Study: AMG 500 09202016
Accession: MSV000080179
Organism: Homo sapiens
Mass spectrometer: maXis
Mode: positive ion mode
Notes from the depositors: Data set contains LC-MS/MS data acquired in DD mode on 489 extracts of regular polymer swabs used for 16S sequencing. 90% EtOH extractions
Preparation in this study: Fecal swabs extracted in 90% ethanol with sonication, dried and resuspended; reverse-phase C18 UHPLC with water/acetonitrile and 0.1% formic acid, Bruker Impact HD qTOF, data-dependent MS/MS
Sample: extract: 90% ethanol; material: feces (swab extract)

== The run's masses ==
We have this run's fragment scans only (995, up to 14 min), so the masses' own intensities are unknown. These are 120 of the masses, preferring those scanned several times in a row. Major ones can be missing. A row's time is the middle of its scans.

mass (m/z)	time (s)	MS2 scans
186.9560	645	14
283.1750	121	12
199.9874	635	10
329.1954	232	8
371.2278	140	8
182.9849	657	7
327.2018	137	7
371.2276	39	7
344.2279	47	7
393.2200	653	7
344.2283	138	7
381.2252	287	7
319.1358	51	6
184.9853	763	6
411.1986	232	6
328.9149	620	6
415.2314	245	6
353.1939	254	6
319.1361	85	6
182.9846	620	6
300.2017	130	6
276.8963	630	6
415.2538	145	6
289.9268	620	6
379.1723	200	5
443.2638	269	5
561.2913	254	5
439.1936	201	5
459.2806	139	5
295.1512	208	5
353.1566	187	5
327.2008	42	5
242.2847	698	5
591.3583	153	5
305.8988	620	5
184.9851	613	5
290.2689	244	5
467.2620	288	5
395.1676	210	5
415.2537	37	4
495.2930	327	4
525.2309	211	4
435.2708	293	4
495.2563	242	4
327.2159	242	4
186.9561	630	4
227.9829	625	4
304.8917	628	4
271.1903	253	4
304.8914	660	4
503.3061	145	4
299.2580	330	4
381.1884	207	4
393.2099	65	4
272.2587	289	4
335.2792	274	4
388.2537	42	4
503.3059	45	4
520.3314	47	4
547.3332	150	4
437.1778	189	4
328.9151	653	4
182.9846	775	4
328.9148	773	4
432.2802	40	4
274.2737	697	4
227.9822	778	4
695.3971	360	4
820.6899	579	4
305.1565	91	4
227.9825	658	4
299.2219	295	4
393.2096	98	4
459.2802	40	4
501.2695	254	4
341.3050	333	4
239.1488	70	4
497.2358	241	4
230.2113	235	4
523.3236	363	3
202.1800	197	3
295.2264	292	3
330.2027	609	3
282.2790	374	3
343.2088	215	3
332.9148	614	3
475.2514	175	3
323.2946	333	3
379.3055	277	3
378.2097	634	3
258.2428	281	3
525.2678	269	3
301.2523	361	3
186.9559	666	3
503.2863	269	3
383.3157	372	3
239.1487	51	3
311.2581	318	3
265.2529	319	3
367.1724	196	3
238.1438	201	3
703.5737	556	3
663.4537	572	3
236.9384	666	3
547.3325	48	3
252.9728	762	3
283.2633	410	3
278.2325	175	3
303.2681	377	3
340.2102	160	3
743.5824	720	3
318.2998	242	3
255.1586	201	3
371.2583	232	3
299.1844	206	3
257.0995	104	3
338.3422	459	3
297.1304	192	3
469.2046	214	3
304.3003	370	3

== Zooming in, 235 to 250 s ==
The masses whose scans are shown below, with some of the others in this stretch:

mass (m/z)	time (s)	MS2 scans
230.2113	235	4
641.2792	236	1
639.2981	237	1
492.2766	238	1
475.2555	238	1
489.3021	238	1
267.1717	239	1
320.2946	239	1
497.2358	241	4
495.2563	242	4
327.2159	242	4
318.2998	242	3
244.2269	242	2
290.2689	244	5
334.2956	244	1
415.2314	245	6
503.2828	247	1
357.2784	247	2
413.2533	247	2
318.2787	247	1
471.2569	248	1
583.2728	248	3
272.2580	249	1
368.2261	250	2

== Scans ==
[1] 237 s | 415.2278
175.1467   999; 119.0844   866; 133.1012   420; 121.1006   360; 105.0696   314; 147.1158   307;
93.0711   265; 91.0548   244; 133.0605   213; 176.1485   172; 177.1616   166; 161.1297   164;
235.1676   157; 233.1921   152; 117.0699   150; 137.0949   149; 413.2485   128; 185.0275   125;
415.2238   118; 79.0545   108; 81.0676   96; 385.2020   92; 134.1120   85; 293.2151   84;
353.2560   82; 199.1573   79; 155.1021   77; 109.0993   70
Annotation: Fragments with one fitting formula: 147.1158 C11H15+, 133.1012 C10H13+, 121.1006 C9H13+, 119.0844 C9H11+, 117.0699 C9H9+, 105.0696 C8H9+, 79.0545 C6H7+.

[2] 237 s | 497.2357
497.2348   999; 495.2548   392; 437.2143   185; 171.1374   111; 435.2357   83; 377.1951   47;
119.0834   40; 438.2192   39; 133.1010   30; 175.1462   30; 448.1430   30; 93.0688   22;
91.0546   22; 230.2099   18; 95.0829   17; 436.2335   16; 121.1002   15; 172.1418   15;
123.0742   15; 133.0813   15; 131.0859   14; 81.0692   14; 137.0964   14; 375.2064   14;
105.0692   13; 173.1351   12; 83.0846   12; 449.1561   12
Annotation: Best ion formula, uncertain: C23H38NaO10+.

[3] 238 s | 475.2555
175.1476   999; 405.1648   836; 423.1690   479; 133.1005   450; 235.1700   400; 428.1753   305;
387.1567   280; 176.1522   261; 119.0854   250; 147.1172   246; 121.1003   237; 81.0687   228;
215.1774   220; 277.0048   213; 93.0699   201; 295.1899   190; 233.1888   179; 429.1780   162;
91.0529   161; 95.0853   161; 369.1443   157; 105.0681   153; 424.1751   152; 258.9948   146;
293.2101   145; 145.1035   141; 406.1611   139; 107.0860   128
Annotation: Neutral losses: C6H12O6 to 295.1899. Fragments with one fitting formula: 133.1005 C10H13+, 121.1003 C9H13+, 119.0854 C9H11+, 95.0853 C7H11+, 93.0699 C7H9+.

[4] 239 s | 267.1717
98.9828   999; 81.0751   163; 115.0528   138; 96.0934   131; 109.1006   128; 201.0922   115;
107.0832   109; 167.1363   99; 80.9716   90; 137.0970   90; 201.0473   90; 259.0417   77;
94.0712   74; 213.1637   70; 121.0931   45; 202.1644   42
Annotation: The ion is C12H28O4P+.
Candidates for C12H27O4P [M+H]+, with the chance of each:
  Triisobutyl phosphate, CC(C)COP(=O)(OCC(C)C)OCC(C)C: 0.11
  Tributyl phosphate, CCCCOP(=O)(OCCCC)OCCCC: 0.08
  other: 0.81
Peak assignments:
  98.9828 = H4O4P+
  109.1006 = C8H13+

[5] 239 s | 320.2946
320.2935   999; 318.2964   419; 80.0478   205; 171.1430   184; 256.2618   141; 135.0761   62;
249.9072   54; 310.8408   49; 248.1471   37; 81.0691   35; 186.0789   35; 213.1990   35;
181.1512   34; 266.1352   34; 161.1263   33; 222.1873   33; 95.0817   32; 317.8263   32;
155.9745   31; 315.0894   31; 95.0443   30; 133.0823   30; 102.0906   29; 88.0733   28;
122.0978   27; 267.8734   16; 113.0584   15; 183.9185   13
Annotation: Best ion formula, uncertain: C21H38NO+. A better scan would help confirm this.

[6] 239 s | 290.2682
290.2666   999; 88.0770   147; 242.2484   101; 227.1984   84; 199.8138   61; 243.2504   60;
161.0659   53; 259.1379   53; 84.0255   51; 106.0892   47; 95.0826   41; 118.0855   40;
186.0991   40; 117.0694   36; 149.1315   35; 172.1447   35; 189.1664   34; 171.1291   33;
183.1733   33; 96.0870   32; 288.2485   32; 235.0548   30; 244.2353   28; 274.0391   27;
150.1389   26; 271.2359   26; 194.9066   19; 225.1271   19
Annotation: The ion is C16H36NO3+. A better scan would help confirm this.

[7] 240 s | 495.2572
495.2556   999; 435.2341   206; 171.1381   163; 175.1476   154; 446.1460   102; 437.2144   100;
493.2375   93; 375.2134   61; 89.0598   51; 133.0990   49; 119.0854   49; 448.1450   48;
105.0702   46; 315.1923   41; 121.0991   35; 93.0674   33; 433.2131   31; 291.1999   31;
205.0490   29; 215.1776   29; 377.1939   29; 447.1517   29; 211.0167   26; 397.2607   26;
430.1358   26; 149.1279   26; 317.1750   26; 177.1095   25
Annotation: Ion C24H40NaO9+, likely [M+Na]+ of C24H40O9; structure open. A better scan would help confirm this.
Peak assignments:
  89.0598 = C4H9O2+
  105.0702 = C8H9+
  119.0854 = C9H11+
  171.1381 = C10H19O2+
  175.1476 = C13H19+
  205.0490 = C11H9O4+
  215.1776 = C16H23+
  315.1923 = C18H28NaO3+
  377.1939 = C21H29O6+
  495.2556 = C24H40NaO9+ (precursor)

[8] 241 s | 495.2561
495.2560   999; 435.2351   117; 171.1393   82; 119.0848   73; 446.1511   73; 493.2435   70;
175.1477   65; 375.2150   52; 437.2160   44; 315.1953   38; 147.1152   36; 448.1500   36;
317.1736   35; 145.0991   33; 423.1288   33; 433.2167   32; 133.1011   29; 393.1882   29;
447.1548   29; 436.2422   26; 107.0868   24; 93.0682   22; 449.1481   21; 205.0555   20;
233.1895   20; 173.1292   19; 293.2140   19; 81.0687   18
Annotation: Ion C24H40NaO9+, likely [M+Na]+ of C24H40O9; structure open. A better scan would help confirm this.
Peak assignments:
  81.0687 = C6H9+
  93.0682 = C7H9+
  119.0848 = C9H11+
  133.1011 = C10H13+
  145.0991 = C11H13+
  147.1152 = C11H15+
  175.1477 = C13H19+
  233.1895 = C16H25O+
  375.2150 = C22H31O5+
  495.2560 = C24H40NaO9+ (precursor)

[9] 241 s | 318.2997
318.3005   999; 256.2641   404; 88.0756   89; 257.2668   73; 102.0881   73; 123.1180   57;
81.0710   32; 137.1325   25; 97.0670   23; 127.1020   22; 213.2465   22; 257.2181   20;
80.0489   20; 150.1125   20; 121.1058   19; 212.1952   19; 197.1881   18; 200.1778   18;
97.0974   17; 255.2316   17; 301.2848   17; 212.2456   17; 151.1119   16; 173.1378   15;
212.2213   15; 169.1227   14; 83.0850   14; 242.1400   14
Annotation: Best ion formula, uncertain: C18H40NO3+. A better scan would help confirm this.

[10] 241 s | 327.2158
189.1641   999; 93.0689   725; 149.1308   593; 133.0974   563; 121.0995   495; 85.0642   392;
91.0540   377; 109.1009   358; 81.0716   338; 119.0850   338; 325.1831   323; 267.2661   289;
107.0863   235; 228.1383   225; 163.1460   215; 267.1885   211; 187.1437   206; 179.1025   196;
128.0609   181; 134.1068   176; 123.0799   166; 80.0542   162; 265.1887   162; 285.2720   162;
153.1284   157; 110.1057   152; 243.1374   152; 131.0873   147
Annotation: The ion is C18H31O5+. A better scan would help confirm this.

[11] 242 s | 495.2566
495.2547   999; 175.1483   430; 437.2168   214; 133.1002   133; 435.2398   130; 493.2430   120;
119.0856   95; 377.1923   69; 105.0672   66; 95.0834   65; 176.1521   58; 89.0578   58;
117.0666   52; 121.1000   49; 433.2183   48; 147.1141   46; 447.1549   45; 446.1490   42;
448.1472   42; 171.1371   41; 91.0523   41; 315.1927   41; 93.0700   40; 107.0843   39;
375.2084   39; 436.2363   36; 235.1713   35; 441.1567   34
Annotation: Best ion formula, uncertain: C24H40NaO9+. A better scan would help confirm this.

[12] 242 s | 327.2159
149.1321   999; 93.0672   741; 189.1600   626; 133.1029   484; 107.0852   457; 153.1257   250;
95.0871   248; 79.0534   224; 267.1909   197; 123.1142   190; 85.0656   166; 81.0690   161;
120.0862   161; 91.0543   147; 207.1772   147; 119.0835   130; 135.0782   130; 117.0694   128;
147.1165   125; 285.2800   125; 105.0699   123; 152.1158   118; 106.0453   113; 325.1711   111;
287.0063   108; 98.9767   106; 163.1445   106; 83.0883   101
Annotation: The ion is C18H31O5+. A better scan would help confirm this. Much of the strong signal is not assigned to this ion.

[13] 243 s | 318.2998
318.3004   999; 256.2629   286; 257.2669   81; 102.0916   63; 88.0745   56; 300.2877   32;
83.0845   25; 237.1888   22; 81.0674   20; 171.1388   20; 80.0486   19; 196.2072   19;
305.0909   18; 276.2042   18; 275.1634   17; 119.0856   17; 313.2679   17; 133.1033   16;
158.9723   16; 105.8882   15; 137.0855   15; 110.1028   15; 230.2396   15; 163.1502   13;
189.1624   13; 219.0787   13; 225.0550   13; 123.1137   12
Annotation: Ion C18H40NO3+, likely [M+H]+ of C18H39NO3; structure open. Class: Organonitrogen compounds.
Peak assignments:
  80.0486 = C5H6N+
  83.0845 = C6H11+
  88.0745 = C4H10NO+
  102.0916 = C5H12NO+
  119.0856 = C9H11+
  256.2629 = C16H34NO+
  300.2877 = C18H38NO2+
  318.3004 = C18H40NO3+ (precursor)

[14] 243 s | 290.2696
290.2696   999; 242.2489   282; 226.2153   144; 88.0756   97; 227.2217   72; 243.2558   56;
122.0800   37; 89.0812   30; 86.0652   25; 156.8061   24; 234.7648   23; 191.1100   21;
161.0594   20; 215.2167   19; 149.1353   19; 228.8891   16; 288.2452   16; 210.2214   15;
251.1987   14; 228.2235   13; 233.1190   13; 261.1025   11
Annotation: Fragments with one fitting formula: 122.0800 C4H12NO3+, 88.0756 C4H10NO+.

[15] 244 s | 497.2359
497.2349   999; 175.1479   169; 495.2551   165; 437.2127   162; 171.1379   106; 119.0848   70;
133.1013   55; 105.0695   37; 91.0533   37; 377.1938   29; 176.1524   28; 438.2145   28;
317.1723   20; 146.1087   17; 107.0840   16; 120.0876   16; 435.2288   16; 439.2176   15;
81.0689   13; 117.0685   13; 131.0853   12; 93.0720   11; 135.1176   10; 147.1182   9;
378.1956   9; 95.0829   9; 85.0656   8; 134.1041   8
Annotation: Best ion formula, uncertain: C23H38NaO10+.
Peak assignments:
  81.0689 = C6H9+
  91.0533 = C7H7+
  105.0695 = C8H9+
  107.0840 = C8H11+
  117.0685 = C9H9+
  119.0848 = C9H11+
  131.0853 = C10H11+
  133.1013 = C10H13+
  146.1087 = C11H14+•
  171.1379 = C10H19O2+
  175.1479 = C13H19+
  317.1723 = C17H26NaO4+
  377.1938 = C21H29O6+
  437.2127 = C21H34NaO8+
  497.2349 = C23H38NaO10+ (precursor)

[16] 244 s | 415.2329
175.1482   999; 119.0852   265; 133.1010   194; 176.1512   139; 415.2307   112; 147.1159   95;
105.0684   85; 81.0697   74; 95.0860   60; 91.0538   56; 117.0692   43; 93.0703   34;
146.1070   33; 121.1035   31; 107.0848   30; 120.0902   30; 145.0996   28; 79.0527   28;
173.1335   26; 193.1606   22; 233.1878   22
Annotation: Ion C21H35O8+, likely [M+H]+ of C21H34O8; structure open.
Candidates for C21H34O8 [M+H]+, with the chance of each:
  CC(=O)OC(C)C=CC1=C(C)CC(OC2OC(CO)C(O)C(O)C2O)CC1(C)C (in silico): 0.11
  other: 0.89
Peak assignments:
  81.0697 = C6H9+
  91.0538 = C7H7+
  95.0860 = C7H11+
  105.0684 = C8H9+
  117.0692 = C9H9+
  119.0852 = C9H11+
  133.1010 = C10H13+
  147.1159 = C11H15+
  175.1482 = C13H19+
  415.2307 = C21H35O8+ (precursor)

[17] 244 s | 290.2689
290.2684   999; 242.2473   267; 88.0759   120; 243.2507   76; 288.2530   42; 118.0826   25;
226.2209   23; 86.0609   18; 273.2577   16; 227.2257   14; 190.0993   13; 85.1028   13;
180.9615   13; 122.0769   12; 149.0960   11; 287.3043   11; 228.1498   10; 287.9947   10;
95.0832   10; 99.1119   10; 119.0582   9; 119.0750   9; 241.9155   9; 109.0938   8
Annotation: The ion is C16H36NO3+. A better scan would help confirm this.
Peak assignments:
  88.0759 = C4H10NO+
  242.2473 = C15H32NO+
  290.2684 = C16H36NO3+ (precursor)

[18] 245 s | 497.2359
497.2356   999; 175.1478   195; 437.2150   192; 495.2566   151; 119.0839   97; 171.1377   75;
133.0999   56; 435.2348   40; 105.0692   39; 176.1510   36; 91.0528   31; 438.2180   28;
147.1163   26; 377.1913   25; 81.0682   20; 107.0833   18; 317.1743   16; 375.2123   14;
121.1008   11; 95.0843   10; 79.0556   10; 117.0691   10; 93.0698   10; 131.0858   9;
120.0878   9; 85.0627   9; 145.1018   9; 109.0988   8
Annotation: Best ion formula, uncertain: C23H38NaO10+.
Peak assignments:
  81.0682 = C6H9+
  91.0528 = C7H7+
  93.0698 = C7H9+
  95.0843 = C7H11+
  105.0692 = C8H9+
  117.0691 = C9H9+
  119.0839 = C9H11+
  121.1008 = C9H13+
  131.0858 = C10H11+
  133.0999 = C10H13+
  147.1163 = C11H15+
  171.1377 = C10H19O2+
  175.1478 = C13H19+
  435.2348 = C22H36NaO7+
  437.2150 = C23H33O8+
  497.2356 = C23H38NaO10+ (precursor)

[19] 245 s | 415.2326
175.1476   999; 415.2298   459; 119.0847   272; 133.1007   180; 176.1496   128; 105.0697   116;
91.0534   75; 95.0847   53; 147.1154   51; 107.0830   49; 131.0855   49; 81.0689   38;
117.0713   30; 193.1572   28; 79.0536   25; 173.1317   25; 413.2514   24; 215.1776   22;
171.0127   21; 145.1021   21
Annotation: Ion C21H35O8+, likely [M+H]+ of C21H34O8; structure open.
Candidates for C21H34O8 [M+H]+, with the chance of each:
  CC(=O)OC(C)C=CC1=C(C)CC(OC2OC(CO)C(O)C(O)C2O)CC1(C)C (in silico): 0.11
  other: 0.89
Peak assignments:
  91.0534 = C7H7+
  95.0847 = C7H11+
  105.0697 = C8H9+
  119.0847 = C9H11+
  131.0855 = C10H11+
  133.1007 = C10H13+
  147.1154 = C11H15+
  175.1476 = C13H19+
  415.2298 = C21H35O8+ (precursor)

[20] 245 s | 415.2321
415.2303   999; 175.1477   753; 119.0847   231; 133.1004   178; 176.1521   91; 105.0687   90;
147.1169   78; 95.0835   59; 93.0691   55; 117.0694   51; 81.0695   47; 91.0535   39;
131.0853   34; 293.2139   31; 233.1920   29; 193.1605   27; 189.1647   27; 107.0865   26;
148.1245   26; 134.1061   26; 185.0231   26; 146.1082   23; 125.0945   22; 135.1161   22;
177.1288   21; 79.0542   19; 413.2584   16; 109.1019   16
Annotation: Ion C21H35O8+, likely [M+H]+ of C21H34O8; structure open.
Candidates for C21H34O8 [M+H]+, with the chance of each:
  CC(=O)OC(C)C=CC1=C(C)CC(OC2OC(CO)C(O)C(O)C2O)CC1(C)C (in silico): 0.11
  other: 0.89
Peak assignments:
  81.0695 = C6H9+
  91.0535 = C7H7+
  93.0691 = C7H9+
  105.0687 = C8H9+
  117.0694 = C9H9+
  119.0847 = C9H11+
  131.0853 = C10H11+
  133.1004 = C10H13+
  147.1169 = C11H15+
  175.1477 = C13H19+
  415.2303 = C21H35O8+ (precursor)

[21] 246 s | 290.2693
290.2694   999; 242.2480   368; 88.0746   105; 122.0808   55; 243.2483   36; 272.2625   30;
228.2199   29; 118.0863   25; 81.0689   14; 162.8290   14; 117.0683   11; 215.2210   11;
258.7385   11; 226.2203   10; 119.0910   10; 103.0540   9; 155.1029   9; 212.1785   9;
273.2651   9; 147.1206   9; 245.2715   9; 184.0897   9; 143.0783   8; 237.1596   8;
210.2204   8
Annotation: The ion is C16H36NO3+. A better scan would help confirm this.

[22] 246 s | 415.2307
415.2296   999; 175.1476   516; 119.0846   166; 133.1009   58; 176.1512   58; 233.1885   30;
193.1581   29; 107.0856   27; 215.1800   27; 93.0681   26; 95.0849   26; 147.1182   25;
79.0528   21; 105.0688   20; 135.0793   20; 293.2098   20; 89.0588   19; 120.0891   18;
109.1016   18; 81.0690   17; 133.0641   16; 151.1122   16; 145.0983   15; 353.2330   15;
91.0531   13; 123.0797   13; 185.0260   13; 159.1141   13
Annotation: Ion C21H35O8+, likely [M+H]+ of C21H34O8; structure open.
Candidates for C21H34O8 [M+H]+, with the chance of each:
  CC(=O)OC(C)C=CC1=C(C)CC(OC2OC(CO)C(O)C(O)C2O)CC1(C)C (in silico): 0.11
  other: 0.89
Peak assignments:
  79.0528 = C6H7+
  93.0681 = C7H9+
  95.0849 = C7H11+
  107.0856 = C8H11+
  119.0846 = C9H11+
  133.1009 = C10H13+
  175.1476 = C13H19+
  193.1581 = C13H21O+
  233.1885 = C16H25O+
  415.2296 = C21H35O8+ (precursor)

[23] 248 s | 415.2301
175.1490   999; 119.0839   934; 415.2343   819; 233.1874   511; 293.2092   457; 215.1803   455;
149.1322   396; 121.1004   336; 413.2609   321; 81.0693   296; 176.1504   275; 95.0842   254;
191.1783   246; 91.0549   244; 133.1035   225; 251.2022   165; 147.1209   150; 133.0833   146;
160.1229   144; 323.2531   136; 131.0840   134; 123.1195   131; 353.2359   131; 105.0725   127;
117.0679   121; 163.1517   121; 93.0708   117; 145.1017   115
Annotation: Fragments with one fitting formula: 149.1322 C11H17+, 121.1004 C9H13+, 81.0693 C6H9+.

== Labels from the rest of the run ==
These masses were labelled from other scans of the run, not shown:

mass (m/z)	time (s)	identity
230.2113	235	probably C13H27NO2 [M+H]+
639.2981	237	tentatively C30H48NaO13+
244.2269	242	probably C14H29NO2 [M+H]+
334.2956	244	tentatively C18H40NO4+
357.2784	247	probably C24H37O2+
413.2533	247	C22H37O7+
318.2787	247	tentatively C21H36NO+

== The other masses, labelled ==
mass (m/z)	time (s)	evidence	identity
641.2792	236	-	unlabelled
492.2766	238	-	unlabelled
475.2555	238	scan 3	unlabelled
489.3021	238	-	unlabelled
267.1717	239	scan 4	C12H28O4P+
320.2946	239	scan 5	tentatively C21H38NO+
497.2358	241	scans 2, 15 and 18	tentatively C23H38NaO10+
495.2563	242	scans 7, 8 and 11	probably C24H40O9 [M+Na]+
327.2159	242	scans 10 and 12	probably C18H31O5+
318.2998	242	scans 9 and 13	probably C18H39NO3 [M+H]+
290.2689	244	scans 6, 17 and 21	probably C16H36NO3+
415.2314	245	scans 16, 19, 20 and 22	probably C21H34O8 [M+H]+
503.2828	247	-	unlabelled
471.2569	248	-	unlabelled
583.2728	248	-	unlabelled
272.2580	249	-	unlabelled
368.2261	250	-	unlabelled